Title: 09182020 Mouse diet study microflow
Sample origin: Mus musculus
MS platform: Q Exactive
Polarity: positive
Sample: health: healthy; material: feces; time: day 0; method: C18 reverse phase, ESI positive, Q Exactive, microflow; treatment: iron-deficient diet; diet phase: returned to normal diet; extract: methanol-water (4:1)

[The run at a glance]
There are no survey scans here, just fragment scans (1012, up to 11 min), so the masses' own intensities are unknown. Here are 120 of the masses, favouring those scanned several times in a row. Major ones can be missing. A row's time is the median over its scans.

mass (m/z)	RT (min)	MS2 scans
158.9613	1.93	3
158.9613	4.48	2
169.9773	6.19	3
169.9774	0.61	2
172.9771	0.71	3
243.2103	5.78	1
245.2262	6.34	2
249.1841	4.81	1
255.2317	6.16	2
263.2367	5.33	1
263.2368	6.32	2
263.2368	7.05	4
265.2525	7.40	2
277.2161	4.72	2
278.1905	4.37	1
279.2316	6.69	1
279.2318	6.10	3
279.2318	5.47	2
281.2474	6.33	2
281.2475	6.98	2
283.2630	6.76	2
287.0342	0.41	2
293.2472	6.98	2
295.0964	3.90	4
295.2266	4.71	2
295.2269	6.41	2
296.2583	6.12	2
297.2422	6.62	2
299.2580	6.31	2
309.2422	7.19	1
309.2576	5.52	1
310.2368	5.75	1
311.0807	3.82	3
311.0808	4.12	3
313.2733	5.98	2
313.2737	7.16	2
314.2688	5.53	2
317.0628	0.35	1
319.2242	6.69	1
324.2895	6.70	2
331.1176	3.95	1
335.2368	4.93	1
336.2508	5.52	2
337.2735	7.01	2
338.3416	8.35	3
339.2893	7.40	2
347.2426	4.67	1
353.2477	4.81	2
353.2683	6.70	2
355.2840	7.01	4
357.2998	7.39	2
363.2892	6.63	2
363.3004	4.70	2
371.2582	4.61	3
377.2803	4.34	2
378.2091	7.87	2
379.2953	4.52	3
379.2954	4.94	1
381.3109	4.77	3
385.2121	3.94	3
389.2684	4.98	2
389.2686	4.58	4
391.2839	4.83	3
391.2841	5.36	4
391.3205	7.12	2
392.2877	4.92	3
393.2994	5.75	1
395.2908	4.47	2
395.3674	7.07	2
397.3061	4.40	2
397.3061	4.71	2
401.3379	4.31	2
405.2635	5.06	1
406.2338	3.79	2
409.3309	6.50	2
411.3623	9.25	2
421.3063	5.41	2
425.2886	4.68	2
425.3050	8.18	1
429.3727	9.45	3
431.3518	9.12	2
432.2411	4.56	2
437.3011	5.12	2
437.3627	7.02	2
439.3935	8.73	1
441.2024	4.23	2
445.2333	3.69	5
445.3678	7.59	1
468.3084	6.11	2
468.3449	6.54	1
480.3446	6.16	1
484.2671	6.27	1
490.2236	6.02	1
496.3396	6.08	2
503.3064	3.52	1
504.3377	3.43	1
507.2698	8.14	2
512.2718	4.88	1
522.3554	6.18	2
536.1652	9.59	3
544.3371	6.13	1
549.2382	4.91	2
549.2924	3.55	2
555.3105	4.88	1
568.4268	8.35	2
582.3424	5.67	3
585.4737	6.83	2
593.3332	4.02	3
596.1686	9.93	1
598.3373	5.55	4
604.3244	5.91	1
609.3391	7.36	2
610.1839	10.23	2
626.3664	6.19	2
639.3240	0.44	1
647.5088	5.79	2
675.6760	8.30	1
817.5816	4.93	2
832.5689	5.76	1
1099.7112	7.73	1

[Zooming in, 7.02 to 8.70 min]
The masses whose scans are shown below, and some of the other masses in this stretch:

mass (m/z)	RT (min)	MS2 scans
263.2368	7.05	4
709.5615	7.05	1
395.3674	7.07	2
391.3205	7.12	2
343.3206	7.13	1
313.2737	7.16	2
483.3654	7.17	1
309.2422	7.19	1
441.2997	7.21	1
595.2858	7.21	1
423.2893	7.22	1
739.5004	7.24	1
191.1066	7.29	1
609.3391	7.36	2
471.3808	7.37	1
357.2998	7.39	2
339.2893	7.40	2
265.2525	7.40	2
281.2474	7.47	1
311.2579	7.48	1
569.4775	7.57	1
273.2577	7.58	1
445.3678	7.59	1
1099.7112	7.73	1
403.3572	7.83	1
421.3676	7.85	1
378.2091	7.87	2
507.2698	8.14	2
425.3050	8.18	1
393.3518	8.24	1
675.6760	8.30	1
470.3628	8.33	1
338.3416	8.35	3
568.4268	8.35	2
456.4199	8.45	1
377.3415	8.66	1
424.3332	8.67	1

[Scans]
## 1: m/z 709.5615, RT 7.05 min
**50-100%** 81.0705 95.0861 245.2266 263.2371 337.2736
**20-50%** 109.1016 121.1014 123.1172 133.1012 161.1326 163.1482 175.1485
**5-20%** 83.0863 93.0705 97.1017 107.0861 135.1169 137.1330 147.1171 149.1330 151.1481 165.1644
The ion is C42H77O8+. Confidence 1.00.
Fragment ions: 81.0705 = C6H9+ | 83.0863 = C6H11+ | 93.0705 = C7H9+ | 95.0861 = C7H11+ | 97.1017 = C7H13+ | 107.0861 = C8H11+ | 109.1016 = C8H13+ | 123.1172 = C9H15+ | 133.1012 = C10H13+ | 135.1169 = C10H15+ | 137.1330 = C10H17+ | 147.1171 = C11H15+ | 149.1330 = C11H17+ | 151.1481 = C11H19+ | 161.1326 = C12H17+ | 163.1482 = C12H19+ | 165.1644 = C12H21+ | 175.1485 = C13H19+ | 245.2266 = C18H29+ | 263.2371 = C18H31O+ | 337.2736 = C21H37O3+

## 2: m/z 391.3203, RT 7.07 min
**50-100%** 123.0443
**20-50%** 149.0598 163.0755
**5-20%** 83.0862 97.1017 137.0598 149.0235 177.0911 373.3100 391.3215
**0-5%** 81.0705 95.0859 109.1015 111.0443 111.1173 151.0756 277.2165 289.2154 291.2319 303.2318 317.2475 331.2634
The ion is C25H43O3+. Confidence 1.00. Likely class: Fatty Acyls.
Fragment ions: 83.0862 = C6H11+ | 97.1017 = C7H13+ | 123.0443 = C7H7O2+ | 137.0598 = C8H9O2+ | 149.0598 = C9H9O2+ | 163.0755 = C10H11O2+ | 177.0911 = C11H13O2+ | 373.3100 = C25H41O2+ | 391.3215 = C25H43O3+ (precursor)
Ranked candidates for C25H42O3 [M+H]+: 1-(3,5-dihydroxyphenyl)nonadecan-2-one, CCCCCCCCCCCCCCCCCC(=O)Cc1cc(O)cc(O)c1 0.10 | OCCCCCCCCCCC=CCCCCCCCc1cc(O)cc(O)c1 (in silico) 0.03 | other 0.87

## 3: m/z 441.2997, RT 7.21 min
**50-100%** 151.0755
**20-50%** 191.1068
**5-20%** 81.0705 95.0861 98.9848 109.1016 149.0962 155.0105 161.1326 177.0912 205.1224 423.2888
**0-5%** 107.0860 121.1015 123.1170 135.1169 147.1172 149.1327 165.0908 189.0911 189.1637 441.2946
Tentatively 13'-carboxy-gamma-tocotrienol, CC(=CCCC(C)=CCCC1(C)CCc2cc(O)c(C)c(C)c2O1)CCC=C(C)C(=O)O or a related isomer (C28H40O4, [M+H]+). Confidence 0.52.
Fragment ions: 81.0705 = C6H9+ | 95.0861 = C7H11+ | 107.0860 = C8H11+ | 109.1016 = C8H13+ | 123.1170 = C9H15+ | 135.1169 = C10H15+ | 149.0962 = C10H13O+ | 149.1327 = C11H17+ | 151.0755 = C9H11O2+ | 161.1326 = C12H17+ | 177.0912 = C11H13O2+ | 191.1068 = C12H15O2+ | 205.1224 = C13H17O2+
Ranked candidates for C28H40O4 [M+H]+: 13'-carboxy-gamma-tocotrienol, CC(=CCCC(C)=CCCC1(C)CCc2cc(O)c(C)c(C)c2O1)CCC=C(C)C(=O)O 0.41 | CC(=CCCC(C)=CCCC1(C)CCc2c(C)c(O)cc(C)c2O1)CCC=C(C)C(=O)O 0.05 | other 0.54

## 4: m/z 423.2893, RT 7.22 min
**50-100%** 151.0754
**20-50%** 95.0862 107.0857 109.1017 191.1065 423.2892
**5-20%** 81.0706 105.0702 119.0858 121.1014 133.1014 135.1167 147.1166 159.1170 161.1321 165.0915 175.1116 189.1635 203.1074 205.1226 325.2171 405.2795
Appears at about the same time as scan 3, and together they fit one molecule, C28H40O4, as [M+H]+ there and [M+H-H2O]+ here. The ion is then C28H39O3+.
Fragment ions: 81.0706 = C6H9+ | 95.0862 = C7H11+ | 105.0702 = C8H9+ | 107.0857 = C8H11+ | 109.1017 = C8H13+ | 119.0858 = C9H11+ | 133.1014 = C10H13+ | 135.1167 = C10H15+ | 147.1166 = C11H15+ | 151.0754 = C9H11O2+ | 159.1170 = C12H15+ | 161.1321 = C12H17+ | 165.0915 = C10H13O2+ | 175.1116 = C12H15O+ | 189.1635 = C14H21+ | 191.1065 = C12H15O2+ | 203.1074 = C13H15O2+ | 205.1226 = C13H17O2+ | 325.2171 = C22H29O2+ | 405.2795 = C28H37O2+ | 423.2892 = C28H39O3+ (precursor)

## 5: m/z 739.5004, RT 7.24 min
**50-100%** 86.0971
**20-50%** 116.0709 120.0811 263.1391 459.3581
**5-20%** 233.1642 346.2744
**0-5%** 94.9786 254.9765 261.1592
Ion C42H67N4O7+, likely [M+H]+ of C42H66N4O7; structure open. Confidence 0.92. Likely class: Carboxylic acids and derivatives.
Fragment ions: 86.0971 = C5H12N+ | 116.0709 = C5H10NO2+ | 120.0811 = C8H10N+ | 263.1391 = C14H19N2O3+ | 346.2744 = C22H36NO2+ | 459.3581 = C28H47N2O3+
Ranked candidates for C42H66N4O7 [M+H]+: CCCCCC=CCC=CCCCCCCCC(=O)NC(C(=O)NC(C(=O)NC(Cc1ccccc1)C(=O)N1CCCC1C(=O)O)C(C)CC)C(C)O (in silico) 0.18 | other 0.82

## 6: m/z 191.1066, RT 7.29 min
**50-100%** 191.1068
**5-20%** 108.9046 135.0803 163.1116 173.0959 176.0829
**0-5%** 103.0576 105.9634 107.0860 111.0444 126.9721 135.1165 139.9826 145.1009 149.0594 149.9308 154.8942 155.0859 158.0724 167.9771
The ion is C12H15O2+. Confidence 1.00.
Fragment ions: 107.0860 = C8H11+ | 111.0444 = C6H7O2+ | 135.0803 = C9H11O+ | 135.1165 = C10H15+ | 145.1009 = C11H13+ | 149.0594 = C9H9O2+ | 155.0859 = C12H11+ | 158.0724 = C11H10O+• | 163.1116 = C11H15O+ | 173.0959 = C12H13O+ | 176.0829 = C11H12O2+• | 191.1068 = C12H15O2+ (precursor)

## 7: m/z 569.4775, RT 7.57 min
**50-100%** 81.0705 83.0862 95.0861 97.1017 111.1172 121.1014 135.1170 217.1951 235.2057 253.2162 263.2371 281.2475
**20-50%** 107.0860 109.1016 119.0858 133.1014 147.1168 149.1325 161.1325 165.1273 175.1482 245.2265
Formula only (level 4): C34H64O6, [M+H]+.
Fragment ions: 81.0705 = C6H9+ | 83.0862 = C6H11+ | 95.0861 = C7H11+ | 97.1017 = C7H13+ | 107.0860 = C8H11+ | 109.1016 = C8H13+ | 111.1172 = C8H15+ | 119.0858 = C9H11+ | 133.1014 = C10H13+ | 135.1170 = C10H15+ | 147.1168 = C11H15+ | 149.1325 = C11H17+ | 161.1325 = C12H17+ | 165.1273 = C11H17O+ | 175.1482 = C13H19+ | 217.1951 = C16H25+ | 235.2057 = C16H27O+ | 245.2265 = C18H29+ | 253.2162 = C16H29O2+ | 263.2371 = C18H31O+ | 281.2475 = C18H33O2+

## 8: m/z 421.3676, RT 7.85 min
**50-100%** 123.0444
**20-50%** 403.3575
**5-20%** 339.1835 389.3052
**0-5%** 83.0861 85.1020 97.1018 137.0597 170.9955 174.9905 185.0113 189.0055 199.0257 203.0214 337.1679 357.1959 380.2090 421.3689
Ion C27H49O3+, likely [M+H]+ of C27H48O3; structure open. Confidence 0.98. Likely class: Fatty Acyls.
Fragment ions: 123.0444 = C7H7O2+ | 403.3575 = C27H47O2+ | 421.3689 = C27H49O3+ (precursor)
Ranked candidates for C27H48O3 [M+H]+: 5-(2-hydroxyhenicosyl)benzene-1,3-diol, CCCCCCCCCCCCCCCCCCCC(O)Cc1cc(O)cc(O)c1 (in silico) 0.13 | other 0.87

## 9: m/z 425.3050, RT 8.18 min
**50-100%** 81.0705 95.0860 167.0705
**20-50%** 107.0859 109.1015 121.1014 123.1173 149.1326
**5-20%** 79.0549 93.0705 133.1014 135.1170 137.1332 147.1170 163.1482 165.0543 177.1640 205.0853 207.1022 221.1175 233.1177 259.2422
The ion is C28H41O3+. Confidence 1.00.
Fragment ions: 79.0549 = C6H7+ | 81.0705 = C6H9+ | 93.0705 = C7H9+ | 95.0860 = C7H11+ | 107.0859 = C8H11+ | 109.1015 = C8H13+ | 123.1173 = C9H15+ | 133.1014 = C10H13+ | 135.1170 = C10H15+ | 137.1332 = C10H17+ | 147.1170 = C11H15+ | 149.1326 = C11H17+ | 163.1482 = C12H19+ | 165.0543 = C9H9O3+ | 167.0705 = C9H11O3+ | 177.1640 = C13H21+ | 207.1022 = C12H15O3+ | 221.1175 = C13H17O3+ | 233.1177 = C14H17O3+ | 259.2422 = C19H31+

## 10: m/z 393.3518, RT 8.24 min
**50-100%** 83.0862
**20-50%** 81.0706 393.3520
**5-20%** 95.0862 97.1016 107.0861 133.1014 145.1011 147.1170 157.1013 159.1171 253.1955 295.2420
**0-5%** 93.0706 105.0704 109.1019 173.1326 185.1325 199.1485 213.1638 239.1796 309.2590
Best ion formula, uncertain: C29H45+. Confidence 0.83.
Fragment ions: 81.0706 = C6H9+ | 83.0862 = C6H11+ | 93.0706 = C7H9+ | 95.0862 = C7H11+ | 97.1016 = C7H13+ | 107.0861 = C8H11+ | 109.1019 = C8H13+ | 133.1014 = C10H13+ | 145.1011 = C11H13+ | 147.1170 = C11H15+ | 157.1013 = C12H13+ | 159.1171 = C12H15+ | 185.1325 = C14H17+ | 239.1796 = C18H23+ | 253.1955 = C19H25+ | 295.2420 = C22H31+ | 309.2590 = C23H33+ | 393.3520 = C29H45+ (precursor)
Ranked candidates: 7alpha-Hydroxystigmasterol, CCC(C=CC(C)C1CCC2C3C(O)C=C4CC(O)CCC4(C)C3CCC12C)C(C)C as [M+H-2H2O]+ 0.08 | CCC(C=CC(C)C1CCC2C3C=CC4=CC=CCC4(C)C3CCC12C)C(C)C as [M+H]+ 0.05 | CCC(C=CC(C)C1CCC2C3CC=C4CC(O)CC(O)C4(C)C3CCC12C)C(C)C as [M+H-2H2O]+ 0.05 | other 0.82

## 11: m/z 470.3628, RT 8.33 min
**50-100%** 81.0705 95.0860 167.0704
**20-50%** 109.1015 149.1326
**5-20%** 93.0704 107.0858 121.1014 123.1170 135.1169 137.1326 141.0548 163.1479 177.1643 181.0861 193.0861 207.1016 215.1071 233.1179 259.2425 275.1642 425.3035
The ion is C30H48NO3+. Confidence 1.00.
Fragment ions: 81.0705 = C6H9+ | 93.0704 = C7H9+ | 95.0860 = C7H11+ | 107.0858 = C8H11+ | 109.1015 = C8H13+ | 123.1170 = C9H15+ | 135.1169 = C10H15+ | 137.1326 = C10H17+ | 141.0548 = C7H9O3+ | 149.1326 = C11H17+ | 163.1479 = C12H19+ | 167.0704 = C9H11O3+ | 177.1643 = C13H21+ | 181.0861 = C10H13O3+ | 193.0861 = C11H13O3+ | 207.1016 = C12H15O3+ | 215.1071 = C14H15O2+ | 233.1179 = C14H17O3+ | 259.2425 = C19H31+ | 275.1642 = C17H23O3+

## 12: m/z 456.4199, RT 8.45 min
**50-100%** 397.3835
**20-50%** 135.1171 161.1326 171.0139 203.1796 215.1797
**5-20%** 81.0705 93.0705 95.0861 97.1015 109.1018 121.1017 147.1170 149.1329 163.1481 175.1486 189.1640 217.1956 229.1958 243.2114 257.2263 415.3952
Best formula C29H50O as [M+CH3CN+H]+; not identified further.
Fragment ions: 81.0705 = C6H9+ | 93.0705 = C7H9+ | 95.0861 = C7H11+ | 97.1015 = C7H13+ | 109.1018 = C8H13+ | 135.1171 = C10H15+ | 147.1170 = C11H15+ | 149.1329 = C11H17+ | 161.1326 = C12H17+ | 163.1481 = C12H19+ | 175.1486 = C13H19+ | 189.1640 = C14H21+ | 203.1796 = C15H23+ | 215.1797 = C16H23+ | 217.1956 = C16H25+ | 229.1958 = C17H25+ | 243.2114 = C18H27+ | 257.2263 = C19H29+ | 397.3835 = C29H49+ | 415.3952 = C29H51O+

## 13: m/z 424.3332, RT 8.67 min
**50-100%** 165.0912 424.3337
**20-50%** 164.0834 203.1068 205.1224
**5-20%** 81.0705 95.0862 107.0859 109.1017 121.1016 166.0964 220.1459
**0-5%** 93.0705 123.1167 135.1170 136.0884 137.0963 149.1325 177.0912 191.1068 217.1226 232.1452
Level 4: C29H44O2+.
Fragment ions: 81.0705 = C6H9+ | 93.0705 = C7H9+ | 95.0862 = C7H11+ | 107.0859 = C8H11+ | 109.1017 = C8H13+ | 123.1167 = C9H15+ | 135.1170 = C10H15+ | 164.0834 = C10H12O2+• | 165.0912 = C10H13O2+ | 203.1068 = C13H15O2+ | 205.1224 = C13H17O2+ | 424.3337 = C29H44O2+ (precursor)

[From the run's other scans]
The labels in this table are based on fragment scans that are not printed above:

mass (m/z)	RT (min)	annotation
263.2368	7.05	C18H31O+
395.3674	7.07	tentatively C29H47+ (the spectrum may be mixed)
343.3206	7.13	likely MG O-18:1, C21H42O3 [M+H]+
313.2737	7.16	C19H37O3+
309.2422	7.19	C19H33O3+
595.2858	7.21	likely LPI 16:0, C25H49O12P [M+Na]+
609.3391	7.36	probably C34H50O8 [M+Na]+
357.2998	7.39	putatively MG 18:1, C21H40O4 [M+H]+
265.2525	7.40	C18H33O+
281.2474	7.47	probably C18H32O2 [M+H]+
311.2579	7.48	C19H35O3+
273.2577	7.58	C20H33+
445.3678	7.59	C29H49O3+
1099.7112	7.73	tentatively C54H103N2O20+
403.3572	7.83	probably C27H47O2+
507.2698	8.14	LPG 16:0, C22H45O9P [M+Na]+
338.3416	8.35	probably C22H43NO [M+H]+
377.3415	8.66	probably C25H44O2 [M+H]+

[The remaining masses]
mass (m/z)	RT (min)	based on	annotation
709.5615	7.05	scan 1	C42H77O8+
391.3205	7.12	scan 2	C25H43O3+
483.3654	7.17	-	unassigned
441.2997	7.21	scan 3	tentatively 13'-carboxy-gamma-tocotrienol or an isomer, C28H40O4 [M+H]+
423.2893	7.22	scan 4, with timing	probably [M+H-H2O]+ of the molecule that gives 441.2997 (tentatively 13'-carboxy-gamma-tocotrienol or an isomer)
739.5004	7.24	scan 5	probably C42H66N4O7 [M+H]+
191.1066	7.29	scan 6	C12H15O2+
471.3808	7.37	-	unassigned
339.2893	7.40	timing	probably [M+H-H2O]+ of the molecule that gives 357.2998 (putatively MG 18:1)
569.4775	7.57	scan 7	probably C34H64O6 [M+H]+
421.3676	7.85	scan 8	probably C27H48O3 [M+H]+
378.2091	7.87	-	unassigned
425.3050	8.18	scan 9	C28H41O3+
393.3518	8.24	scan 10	tentatively C29H45+
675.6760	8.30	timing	probably [2M+H]+ of the molecule that gives 338.3416 (C22H43NO)
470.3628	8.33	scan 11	C30H48NO3+
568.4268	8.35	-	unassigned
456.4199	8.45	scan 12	probably C29H50O [M+CH3CN+H]+
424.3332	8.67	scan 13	C29H44O2+

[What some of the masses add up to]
- At 7.21 min, 2 masses probably come from one molecule, tentatively 13'-carboxy-gamma-tocotrienol or an isomer (C28H40O4): 441.2997 [M+H]+ and 423.2893 [M+H-H2O]+.
- At 7.39 min, 2 masses probably come from one molecule, putatively MG 18:1 (C21H40O4): 357.2998 [M+H]+ and 339.2893 [M+H-H2O]+.
- At 8.35 min, 2 masses probably come from one molecule, C22H43NO: 338.3416 [M+H]+ and 675.6760 [2M+H]+.